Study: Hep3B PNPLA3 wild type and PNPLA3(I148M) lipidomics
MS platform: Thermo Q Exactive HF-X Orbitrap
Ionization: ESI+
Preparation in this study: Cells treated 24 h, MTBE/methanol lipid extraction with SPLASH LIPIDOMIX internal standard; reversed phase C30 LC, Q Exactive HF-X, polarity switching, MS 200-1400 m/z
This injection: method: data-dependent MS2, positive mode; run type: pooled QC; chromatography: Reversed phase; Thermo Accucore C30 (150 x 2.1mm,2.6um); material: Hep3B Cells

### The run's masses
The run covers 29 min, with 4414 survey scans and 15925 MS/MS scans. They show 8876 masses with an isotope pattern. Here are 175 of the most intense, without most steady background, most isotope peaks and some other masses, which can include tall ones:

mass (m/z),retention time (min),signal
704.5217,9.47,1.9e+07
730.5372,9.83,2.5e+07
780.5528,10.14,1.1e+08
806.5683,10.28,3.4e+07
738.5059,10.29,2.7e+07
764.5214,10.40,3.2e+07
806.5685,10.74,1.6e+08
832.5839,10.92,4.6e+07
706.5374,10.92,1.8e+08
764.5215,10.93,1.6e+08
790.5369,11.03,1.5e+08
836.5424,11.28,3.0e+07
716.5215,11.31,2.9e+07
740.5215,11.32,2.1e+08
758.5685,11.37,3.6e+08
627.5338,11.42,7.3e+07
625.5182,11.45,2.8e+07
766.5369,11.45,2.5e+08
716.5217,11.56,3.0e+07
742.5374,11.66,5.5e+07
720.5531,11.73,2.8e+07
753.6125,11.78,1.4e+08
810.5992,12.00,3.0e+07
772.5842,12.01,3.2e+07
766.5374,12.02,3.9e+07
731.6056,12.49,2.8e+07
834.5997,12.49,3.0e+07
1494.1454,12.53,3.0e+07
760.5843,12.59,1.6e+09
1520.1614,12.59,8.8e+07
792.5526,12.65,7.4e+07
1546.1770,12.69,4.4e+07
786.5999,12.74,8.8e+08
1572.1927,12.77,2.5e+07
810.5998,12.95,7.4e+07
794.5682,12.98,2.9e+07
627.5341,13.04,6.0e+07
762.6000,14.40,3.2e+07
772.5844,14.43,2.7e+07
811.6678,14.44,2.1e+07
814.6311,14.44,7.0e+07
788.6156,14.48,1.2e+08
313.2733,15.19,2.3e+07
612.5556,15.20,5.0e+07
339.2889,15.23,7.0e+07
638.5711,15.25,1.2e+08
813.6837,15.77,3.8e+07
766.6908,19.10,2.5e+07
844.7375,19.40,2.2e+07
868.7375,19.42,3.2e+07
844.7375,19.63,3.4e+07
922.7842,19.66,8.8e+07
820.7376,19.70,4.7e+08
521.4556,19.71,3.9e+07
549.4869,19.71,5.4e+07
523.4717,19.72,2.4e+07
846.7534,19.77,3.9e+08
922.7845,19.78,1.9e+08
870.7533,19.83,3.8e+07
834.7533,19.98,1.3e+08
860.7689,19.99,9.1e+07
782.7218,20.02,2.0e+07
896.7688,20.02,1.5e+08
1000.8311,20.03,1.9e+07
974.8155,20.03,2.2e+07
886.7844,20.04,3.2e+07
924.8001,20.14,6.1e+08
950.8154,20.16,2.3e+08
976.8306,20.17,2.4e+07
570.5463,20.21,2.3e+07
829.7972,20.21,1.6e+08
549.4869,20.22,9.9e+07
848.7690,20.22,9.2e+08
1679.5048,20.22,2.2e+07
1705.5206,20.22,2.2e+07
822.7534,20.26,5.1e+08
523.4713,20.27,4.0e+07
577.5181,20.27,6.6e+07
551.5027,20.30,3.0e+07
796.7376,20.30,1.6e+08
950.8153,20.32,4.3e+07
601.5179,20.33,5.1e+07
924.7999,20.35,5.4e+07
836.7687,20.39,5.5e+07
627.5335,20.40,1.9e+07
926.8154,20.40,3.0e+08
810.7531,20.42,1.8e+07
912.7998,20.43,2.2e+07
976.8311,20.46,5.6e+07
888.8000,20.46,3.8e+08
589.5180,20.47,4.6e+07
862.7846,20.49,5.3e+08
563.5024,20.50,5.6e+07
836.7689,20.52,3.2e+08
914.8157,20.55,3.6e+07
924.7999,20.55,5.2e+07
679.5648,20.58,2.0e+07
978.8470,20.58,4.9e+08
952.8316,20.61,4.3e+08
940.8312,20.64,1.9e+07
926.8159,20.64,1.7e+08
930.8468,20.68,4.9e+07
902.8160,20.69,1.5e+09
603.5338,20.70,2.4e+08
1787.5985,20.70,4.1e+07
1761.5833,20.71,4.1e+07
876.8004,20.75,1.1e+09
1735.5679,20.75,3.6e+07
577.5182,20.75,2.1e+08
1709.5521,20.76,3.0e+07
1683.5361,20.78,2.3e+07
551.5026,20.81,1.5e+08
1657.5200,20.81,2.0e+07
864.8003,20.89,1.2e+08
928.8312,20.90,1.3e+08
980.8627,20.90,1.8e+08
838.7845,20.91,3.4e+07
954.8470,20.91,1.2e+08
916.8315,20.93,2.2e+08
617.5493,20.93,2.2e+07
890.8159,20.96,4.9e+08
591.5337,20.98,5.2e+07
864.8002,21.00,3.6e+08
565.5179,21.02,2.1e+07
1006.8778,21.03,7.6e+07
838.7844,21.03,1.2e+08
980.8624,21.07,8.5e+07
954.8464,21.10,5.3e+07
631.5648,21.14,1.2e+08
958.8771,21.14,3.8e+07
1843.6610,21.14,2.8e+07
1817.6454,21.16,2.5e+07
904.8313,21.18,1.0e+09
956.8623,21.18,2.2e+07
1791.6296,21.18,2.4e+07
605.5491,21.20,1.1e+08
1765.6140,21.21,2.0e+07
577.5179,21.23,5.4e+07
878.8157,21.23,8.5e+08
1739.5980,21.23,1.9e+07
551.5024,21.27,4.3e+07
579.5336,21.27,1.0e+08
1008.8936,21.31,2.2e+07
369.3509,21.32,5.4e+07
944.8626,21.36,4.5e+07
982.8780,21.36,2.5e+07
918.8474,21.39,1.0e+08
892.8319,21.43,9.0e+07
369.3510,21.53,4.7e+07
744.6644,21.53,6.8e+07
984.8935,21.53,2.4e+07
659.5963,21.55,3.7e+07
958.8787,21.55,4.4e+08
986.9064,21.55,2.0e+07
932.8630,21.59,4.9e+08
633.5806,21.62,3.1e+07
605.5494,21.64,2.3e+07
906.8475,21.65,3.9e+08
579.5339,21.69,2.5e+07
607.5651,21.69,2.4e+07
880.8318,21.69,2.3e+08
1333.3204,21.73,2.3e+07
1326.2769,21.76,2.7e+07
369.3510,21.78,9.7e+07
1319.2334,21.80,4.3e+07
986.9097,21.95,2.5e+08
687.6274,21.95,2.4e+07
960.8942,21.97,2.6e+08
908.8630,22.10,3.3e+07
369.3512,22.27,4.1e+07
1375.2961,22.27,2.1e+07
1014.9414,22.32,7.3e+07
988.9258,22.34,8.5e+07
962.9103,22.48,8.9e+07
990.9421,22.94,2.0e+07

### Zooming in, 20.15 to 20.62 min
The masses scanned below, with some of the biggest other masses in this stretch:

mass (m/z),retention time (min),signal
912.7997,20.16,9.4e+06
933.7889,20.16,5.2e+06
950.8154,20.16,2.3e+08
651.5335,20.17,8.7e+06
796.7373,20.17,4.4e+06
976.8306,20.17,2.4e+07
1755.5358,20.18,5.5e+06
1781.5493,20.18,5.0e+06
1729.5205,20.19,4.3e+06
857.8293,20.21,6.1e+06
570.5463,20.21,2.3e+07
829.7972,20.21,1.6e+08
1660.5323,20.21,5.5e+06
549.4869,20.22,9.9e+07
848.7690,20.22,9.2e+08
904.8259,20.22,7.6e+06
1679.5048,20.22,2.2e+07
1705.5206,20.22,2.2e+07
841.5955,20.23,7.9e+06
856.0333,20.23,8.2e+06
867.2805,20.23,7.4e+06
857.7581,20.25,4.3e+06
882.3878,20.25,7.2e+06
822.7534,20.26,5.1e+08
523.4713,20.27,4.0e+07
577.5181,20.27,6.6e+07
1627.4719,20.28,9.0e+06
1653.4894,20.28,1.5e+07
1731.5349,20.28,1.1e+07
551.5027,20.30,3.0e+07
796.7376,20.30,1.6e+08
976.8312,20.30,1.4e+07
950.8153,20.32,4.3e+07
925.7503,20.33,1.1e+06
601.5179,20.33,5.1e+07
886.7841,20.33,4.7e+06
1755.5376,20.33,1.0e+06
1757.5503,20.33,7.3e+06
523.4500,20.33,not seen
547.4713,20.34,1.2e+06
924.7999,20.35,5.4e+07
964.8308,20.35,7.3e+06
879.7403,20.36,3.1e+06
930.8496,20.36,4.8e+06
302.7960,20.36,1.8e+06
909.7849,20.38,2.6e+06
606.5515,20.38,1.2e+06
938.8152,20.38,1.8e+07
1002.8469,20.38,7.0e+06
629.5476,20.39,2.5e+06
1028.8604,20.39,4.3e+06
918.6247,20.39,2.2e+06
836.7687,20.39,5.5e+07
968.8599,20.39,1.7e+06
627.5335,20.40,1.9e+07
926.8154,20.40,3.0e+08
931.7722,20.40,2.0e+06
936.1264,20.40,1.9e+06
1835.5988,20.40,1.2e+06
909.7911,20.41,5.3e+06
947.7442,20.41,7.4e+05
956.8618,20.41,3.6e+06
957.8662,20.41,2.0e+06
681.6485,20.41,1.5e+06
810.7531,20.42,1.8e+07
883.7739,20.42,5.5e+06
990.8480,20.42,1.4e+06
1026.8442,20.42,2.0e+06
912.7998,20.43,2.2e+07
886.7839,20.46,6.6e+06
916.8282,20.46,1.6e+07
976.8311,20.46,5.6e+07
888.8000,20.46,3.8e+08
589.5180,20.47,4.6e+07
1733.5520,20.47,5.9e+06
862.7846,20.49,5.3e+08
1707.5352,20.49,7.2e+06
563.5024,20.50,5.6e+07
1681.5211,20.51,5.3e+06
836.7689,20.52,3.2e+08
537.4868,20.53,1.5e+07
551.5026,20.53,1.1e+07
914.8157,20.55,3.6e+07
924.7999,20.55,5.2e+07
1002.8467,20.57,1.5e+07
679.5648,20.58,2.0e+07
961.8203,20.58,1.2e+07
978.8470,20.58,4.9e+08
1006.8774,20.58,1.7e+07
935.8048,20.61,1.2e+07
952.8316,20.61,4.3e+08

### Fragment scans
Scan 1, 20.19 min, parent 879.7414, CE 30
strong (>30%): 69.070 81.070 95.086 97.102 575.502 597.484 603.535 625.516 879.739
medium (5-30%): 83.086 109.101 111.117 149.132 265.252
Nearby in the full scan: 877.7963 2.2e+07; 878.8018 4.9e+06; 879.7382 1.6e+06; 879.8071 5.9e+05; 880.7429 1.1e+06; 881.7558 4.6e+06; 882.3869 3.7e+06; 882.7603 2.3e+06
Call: Ion C55H100NaO6+, likely [M+Na]+ of C55H100O6; structure open.

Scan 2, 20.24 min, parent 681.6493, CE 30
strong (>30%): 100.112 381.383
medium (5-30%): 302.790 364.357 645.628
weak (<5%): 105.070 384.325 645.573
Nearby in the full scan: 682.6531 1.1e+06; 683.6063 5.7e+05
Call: The ion is C42H85N2O4+.

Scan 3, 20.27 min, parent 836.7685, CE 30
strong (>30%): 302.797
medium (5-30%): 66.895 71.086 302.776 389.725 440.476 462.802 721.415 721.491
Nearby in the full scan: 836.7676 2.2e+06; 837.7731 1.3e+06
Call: The ion is C52H102NO6+. A better scan would help confirm this. Some main peaks are unassigned, so the spectrum may be mixed.

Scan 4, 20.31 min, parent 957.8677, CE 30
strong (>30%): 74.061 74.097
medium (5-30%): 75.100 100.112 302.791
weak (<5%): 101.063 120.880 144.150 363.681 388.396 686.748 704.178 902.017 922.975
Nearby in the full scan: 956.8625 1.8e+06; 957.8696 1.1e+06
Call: Ion formula probably C61H114NO6+. The selected precursor is its M+1 isotope peak.

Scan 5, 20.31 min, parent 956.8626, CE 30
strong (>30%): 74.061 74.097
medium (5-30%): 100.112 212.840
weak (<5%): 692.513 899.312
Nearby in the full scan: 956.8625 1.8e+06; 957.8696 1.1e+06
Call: Ion formula probably C61H114NO6+.

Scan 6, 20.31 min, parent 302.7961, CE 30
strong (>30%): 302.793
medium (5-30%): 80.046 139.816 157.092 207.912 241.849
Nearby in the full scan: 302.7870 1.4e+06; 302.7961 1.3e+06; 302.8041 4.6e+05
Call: Reads as inorganic or metal-containing ion. The spectrum may be mixed.

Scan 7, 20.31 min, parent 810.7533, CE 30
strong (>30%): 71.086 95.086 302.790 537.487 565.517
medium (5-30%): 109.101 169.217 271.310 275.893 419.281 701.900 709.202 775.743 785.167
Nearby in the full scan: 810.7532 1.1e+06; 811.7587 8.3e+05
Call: Assigned ions: 109.101 C8H13+, 95.086 C7H11+, 71.086 C5H11+. Ion formula probably C50H100NO6+. Some main peaks are unassigned, so the spectrum may be mixed.

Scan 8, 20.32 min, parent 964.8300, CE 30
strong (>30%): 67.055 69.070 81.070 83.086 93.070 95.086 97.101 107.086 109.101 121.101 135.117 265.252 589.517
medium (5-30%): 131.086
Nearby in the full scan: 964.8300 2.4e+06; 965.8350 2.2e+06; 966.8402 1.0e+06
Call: Ion formula probably C62H110NO6+.

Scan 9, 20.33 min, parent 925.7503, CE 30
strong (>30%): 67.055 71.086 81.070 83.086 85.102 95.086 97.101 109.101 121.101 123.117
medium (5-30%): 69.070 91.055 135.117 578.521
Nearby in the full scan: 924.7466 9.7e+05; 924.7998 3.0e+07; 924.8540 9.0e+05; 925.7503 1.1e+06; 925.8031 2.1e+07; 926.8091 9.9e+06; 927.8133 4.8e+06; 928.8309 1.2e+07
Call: No formula scored well. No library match. The spectrum may be mixed.

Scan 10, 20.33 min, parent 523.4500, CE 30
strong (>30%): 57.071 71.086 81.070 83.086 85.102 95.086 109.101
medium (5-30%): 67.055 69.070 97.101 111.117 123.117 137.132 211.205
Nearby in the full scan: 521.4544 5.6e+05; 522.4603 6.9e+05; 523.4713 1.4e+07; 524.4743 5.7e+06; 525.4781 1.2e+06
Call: No formula scored well. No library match.

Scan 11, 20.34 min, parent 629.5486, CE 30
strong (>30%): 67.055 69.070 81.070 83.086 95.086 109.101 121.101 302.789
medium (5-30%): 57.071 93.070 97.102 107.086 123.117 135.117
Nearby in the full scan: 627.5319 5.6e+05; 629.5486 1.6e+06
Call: Ion formula probably C41H73O4+.

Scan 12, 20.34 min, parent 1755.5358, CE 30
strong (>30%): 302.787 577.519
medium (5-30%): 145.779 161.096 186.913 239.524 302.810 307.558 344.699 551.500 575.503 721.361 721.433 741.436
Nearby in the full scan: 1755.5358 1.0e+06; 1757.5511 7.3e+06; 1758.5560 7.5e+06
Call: The ion is C112H204NO12+. This ion alone may not settle the call. Some main peaks are unassigned, so the spectrum may be mixed.

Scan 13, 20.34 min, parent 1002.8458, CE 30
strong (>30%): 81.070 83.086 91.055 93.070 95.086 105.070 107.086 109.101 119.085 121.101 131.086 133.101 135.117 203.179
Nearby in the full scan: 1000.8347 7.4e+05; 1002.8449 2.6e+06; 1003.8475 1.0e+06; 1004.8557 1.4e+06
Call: Ion C65H112NO6+, likely [M+NH4]+ of C65H108O6; structure open. Class: Glycerolipids.

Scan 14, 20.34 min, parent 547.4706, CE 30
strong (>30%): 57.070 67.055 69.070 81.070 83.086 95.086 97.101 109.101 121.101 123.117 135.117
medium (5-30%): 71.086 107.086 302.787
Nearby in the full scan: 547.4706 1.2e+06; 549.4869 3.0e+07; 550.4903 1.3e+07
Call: Fragments: 121.101 C9H13+, 95.086 C7H11+, 83.086 C6H11+, 81.070 C6H9+, 69.070 C5H9+, 67.055 C5H7+. Ion C35H63O4+, likely [M+H-H2O]+ of C35H64O5; structure open. Class: Glycerolipids.

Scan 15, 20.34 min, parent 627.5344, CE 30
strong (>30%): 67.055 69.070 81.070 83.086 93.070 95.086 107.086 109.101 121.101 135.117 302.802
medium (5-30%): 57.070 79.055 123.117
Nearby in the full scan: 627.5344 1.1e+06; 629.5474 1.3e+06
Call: Ion C41H71O4+, likely [M+H-H2O]+ of C41H72O5; structure open. Class: Glycerolipids.

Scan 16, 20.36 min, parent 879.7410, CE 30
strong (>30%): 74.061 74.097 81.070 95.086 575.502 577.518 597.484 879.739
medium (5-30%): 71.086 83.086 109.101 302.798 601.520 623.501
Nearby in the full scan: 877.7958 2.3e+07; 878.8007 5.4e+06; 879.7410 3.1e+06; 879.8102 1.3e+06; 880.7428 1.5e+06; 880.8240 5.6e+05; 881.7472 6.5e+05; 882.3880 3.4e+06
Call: Ion formula probably C55H100NaO6+.

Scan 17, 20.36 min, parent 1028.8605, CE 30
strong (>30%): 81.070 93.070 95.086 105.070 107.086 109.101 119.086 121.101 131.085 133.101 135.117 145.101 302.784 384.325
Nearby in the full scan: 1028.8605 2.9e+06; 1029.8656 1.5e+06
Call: The ion is C67H114NO6+.

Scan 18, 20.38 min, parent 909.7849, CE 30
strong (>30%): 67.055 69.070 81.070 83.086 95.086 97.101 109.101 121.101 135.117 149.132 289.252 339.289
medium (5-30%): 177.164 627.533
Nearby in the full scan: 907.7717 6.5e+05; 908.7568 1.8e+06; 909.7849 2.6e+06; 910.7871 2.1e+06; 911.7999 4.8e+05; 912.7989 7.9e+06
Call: No formula scored well. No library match.

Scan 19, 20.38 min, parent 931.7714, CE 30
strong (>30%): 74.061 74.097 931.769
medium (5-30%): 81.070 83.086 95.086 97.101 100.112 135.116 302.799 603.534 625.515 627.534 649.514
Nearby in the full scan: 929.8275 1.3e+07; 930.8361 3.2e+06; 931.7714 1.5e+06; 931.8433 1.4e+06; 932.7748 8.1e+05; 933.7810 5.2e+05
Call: The ion is C59H104NaO6+. This ion alone may not settle the call. Some main peaks are unassigned, so the spectrum may be mixed.

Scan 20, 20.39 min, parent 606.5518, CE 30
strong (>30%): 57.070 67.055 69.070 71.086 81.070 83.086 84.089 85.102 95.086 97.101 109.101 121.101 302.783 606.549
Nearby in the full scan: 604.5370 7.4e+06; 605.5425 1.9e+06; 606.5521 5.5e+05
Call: No formula scored well. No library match.

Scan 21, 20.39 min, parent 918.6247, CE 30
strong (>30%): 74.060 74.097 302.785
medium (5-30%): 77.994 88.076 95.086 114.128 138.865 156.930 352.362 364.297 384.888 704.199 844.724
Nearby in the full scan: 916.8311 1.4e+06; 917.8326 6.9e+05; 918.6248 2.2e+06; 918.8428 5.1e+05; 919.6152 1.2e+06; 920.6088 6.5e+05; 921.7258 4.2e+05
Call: No formula scored well. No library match.

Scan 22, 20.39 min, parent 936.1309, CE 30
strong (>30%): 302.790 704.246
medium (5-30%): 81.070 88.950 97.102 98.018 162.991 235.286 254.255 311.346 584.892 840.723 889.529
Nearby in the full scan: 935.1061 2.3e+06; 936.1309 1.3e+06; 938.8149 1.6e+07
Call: No formula scored well. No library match.

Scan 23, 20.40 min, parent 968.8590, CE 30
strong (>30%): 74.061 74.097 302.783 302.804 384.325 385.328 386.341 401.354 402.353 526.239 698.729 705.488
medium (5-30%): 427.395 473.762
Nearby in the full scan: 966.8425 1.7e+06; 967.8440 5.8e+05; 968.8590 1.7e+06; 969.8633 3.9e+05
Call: No formula scored well. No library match.

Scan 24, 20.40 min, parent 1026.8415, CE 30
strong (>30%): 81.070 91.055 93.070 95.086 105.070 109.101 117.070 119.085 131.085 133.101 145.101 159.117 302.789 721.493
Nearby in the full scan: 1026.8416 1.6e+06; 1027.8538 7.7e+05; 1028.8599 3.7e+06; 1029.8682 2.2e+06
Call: No formula scored well. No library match.

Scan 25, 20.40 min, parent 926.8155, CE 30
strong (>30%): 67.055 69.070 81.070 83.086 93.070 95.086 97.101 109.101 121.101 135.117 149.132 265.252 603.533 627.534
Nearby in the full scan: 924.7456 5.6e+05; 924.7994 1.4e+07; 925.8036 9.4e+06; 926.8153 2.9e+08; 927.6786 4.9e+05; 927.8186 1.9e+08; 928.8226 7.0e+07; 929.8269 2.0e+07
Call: Elutes with scan 19, and together they fit one molecule, C59H104O6, as [M+Na]+ there and [M+NH4]+ here. [M+NH4]+ of TG 56:5, C59H104O6 (rule-based lipid annotation). Only the total of carbons and double bonds is known.

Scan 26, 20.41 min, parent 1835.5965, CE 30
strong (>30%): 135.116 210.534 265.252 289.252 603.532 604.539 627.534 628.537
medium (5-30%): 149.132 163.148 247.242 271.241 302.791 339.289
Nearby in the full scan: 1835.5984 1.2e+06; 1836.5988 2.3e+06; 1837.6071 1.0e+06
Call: The ion is C118H212NO12+. This ion alone may not settle the call. Some main peaks are unassigned, so the spectrum may be mixed.

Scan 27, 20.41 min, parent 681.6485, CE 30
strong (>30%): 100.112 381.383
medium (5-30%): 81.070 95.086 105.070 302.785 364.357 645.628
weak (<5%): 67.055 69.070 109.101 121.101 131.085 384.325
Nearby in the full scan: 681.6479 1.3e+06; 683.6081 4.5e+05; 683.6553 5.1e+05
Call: The ion is C42H85N2O4+.

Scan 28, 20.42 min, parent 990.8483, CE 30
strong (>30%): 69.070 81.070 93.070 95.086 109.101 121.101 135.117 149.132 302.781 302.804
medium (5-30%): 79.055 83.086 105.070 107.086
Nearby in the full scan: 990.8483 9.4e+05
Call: No formula scored well. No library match.

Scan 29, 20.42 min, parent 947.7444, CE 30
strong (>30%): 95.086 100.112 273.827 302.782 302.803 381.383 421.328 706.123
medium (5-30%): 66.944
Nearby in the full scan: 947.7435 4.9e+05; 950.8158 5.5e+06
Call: Appears at about the same time as scan 25, and together they fit one molecule, C59H104O6, as [M+NH4]+ there and [M+K]+ here. The ion is then C59H104KO6+.

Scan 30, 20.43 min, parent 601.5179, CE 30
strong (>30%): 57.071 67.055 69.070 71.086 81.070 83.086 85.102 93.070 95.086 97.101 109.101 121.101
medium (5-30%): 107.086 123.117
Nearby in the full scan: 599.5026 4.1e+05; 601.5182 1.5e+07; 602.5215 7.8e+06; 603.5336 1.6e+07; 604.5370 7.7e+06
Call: Ion C39H69O4+, likely [M+H-H2O]+ of C39H70O5; structure open. Class: Glycerolipids.

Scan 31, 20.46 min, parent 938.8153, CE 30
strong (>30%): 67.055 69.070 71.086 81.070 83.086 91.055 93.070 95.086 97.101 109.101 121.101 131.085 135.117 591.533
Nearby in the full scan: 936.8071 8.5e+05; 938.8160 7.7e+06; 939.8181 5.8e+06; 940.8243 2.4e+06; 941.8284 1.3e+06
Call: Ion C60H108NO6+, likely [M+NH4]+ of C60H104O6; structure open.

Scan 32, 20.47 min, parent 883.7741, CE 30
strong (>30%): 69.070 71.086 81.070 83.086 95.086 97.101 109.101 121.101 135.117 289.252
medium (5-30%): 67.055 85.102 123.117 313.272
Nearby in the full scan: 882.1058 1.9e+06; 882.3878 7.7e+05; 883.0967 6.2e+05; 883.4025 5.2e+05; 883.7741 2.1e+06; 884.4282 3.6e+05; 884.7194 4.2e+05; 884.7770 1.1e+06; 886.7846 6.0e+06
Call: The ion is C57H103O6+. Class: Glycerolipids.

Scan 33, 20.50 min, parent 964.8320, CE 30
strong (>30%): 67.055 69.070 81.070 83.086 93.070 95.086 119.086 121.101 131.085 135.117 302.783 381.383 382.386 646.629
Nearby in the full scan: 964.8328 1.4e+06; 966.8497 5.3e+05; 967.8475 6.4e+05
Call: Ion formula probably C62H110NO6+.

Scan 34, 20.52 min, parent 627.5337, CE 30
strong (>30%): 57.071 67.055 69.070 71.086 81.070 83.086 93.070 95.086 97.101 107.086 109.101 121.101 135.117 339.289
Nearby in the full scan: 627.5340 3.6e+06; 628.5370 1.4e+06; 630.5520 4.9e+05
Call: Fragment formulas: 109.101 C8H13+, 95.086 C7H11+, 81.070 C6H9+, 71.086 C5H11+. Ion formula probably C41H71O4+. Class: Glycerolipids.

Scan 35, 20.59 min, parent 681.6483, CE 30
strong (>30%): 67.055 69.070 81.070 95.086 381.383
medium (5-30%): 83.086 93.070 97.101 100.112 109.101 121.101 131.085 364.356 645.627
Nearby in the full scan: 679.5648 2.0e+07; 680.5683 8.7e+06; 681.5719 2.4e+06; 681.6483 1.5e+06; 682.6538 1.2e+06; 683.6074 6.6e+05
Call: Ion formula probably C42H85N2O4+. The spectrum may be mixed.

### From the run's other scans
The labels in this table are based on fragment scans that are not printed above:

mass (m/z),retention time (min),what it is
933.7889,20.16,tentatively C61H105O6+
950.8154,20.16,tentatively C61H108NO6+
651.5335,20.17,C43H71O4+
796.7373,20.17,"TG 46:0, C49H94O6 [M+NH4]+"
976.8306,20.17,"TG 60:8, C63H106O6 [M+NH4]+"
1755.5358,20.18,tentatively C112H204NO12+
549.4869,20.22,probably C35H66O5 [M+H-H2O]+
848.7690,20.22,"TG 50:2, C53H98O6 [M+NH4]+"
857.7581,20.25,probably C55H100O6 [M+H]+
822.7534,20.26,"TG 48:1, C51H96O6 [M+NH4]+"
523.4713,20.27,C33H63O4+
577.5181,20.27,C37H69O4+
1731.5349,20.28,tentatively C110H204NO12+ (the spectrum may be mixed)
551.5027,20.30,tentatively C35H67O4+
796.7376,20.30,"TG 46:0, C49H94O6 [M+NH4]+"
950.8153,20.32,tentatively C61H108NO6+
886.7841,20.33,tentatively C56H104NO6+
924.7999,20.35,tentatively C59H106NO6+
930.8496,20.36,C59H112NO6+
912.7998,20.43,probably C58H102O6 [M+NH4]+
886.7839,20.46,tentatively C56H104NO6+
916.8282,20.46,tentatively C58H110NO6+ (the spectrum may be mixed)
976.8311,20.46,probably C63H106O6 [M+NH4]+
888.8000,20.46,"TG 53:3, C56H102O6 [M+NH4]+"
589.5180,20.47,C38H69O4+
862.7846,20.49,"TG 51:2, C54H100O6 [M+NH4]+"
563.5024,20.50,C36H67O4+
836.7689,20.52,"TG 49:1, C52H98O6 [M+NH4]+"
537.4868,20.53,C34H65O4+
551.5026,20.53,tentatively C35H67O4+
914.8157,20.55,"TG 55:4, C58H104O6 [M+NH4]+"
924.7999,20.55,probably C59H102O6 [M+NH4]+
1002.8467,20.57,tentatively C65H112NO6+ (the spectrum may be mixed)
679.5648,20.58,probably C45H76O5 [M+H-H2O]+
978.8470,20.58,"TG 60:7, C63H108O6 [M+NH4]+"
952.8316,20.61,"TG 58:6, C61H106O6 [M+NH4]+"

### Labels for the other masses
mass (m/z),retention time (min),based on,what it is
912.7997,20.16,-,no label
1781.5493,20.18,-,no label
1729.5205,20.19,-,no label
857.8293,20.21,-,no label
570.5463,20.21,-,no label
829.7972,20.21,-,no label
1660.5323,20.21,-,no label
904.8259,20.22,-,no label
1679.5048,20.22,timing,probably [2M+NH4]+ of the molecule that gives 848.7690 (TG 50:2)
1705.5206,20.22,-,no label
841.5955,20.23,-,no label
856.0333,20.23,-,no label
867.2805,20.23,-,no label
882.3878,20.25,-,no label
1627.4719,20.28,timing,probably [2M+NH4]+ of the molecule that gives 822.7534 (TG 48:1)
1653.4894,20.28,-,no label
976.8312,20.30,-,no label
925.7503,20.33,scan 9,no label
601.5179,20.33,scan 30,probably C39H70O5 [M+H-H2O]+
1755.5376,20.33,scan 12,probably C112H204NO12+ (the spectrum may be mixed)
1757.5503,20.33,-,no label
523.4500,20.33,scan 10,no label
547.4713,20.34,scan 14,probably C35H64O5 [M+H-H2O]+
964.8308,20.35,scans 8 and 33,tentatively C62H110NO6+
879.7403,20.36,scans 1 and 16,probably C55H100O6 [M+Na]+
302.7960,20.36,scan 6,probably an inorganic or metal-containing ion
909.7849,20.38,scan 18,no label
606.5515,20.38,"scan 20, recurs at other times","no label (perhaps background, or a peak's tail)"
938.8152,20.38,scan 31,probably C60H104O6 [M+NH4]+
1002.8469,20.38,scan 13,probably C65H108O6 [M+NH4]+
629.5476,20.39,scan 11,tentatively C41H73O4+
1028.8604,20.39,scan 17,C67H114NO6+
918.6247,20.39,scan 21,no label
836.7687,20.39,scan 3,probably C52H102NO6+ (the spectrum may be mixed)
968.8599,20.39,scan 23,no label
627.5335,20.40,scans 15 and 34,probably C41H72O5 [M+H-H2O]+
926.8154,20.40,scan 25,"TG 56:5, C59H104O6 [M+NH4]+"
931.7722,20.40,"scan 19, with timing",probably [M+Na]+ of the molecule that gives 926.8154 (TG 56:5)
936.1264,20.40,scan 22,no label
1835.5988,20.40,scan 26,probably C118H212NO12+ (the spectrum may be mixed)
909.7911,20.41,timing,probably [M+H]+ of the molecule that gives 926.8154 (TG 56:5)
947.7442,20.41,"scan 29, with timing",probably [M+K]+ of the molecule that gives 926.8154 (TG 56:5)
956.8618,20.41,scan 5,tentatively C61H114NO6+
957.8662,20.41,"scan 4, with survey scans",probably an isotope peak of 956.8618
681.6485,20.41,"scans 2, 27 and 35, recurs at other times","probably C42H85N2O4+ (perhaps background, or a peak's tail)"
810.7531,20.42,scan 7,tentatively C50H100NO6+ (the spectrum may be mixed)
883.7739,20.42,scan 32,C57H103O6+
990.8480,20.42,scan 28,no label
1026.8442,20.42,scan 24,no label
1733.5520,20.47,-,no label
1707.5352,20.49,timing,probably [2M+NH4]+ of the molecule that gives 862.7846 (TG 51:2)
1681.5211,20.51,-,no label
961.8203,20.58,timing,probably [M+H]+ of the molecule that gives 978.8470 (TG 60:7)
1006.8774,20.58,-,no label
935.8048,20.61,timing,probably [M+H]+ of the molecule that gives 952.8316 (TG 58:6)

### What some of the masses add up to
- At 20.22 min, 2 masses probably come from one molecule, TG 50:2 (C53H98O6): 848.7690 [M+NH4]+ and 1679.5048 [2M+NH4]+.
- At 20.26 min, 2 masses probably come from one molecule, TG 48:1 (C51H96O6): 822.7534 [M+NH4]+ and 1627.4719 [2M+NH4]+.
- At 20.40 min, 4 masses probably come from one molecule, TG 56:5 (C59H104O6): 926.8154 [M+NH4]+, 909.7911 [M+H]+, 931.7722 [M+Na]+ and 947.7442 [M+K]+.
- At 20.49 min, 2 masses probably come from one molecule, TG 51:2 (C54H100O6): 862.7846 [M+NH4]+ and 1707.5352 [2M+NH4]+.
- At 20.58 min, 2 masses probably come from one molecule, TG 60:7 (C63H108O6): 978.8470 [M+NH4]+ and 961.8203 [M+H]+.
- At 20.61 min, 2 masses probably come from one molecule, TG 58:6 (C61H106O6): 952.8316 [M+NH4]+ and 935.8048 [M+H]+.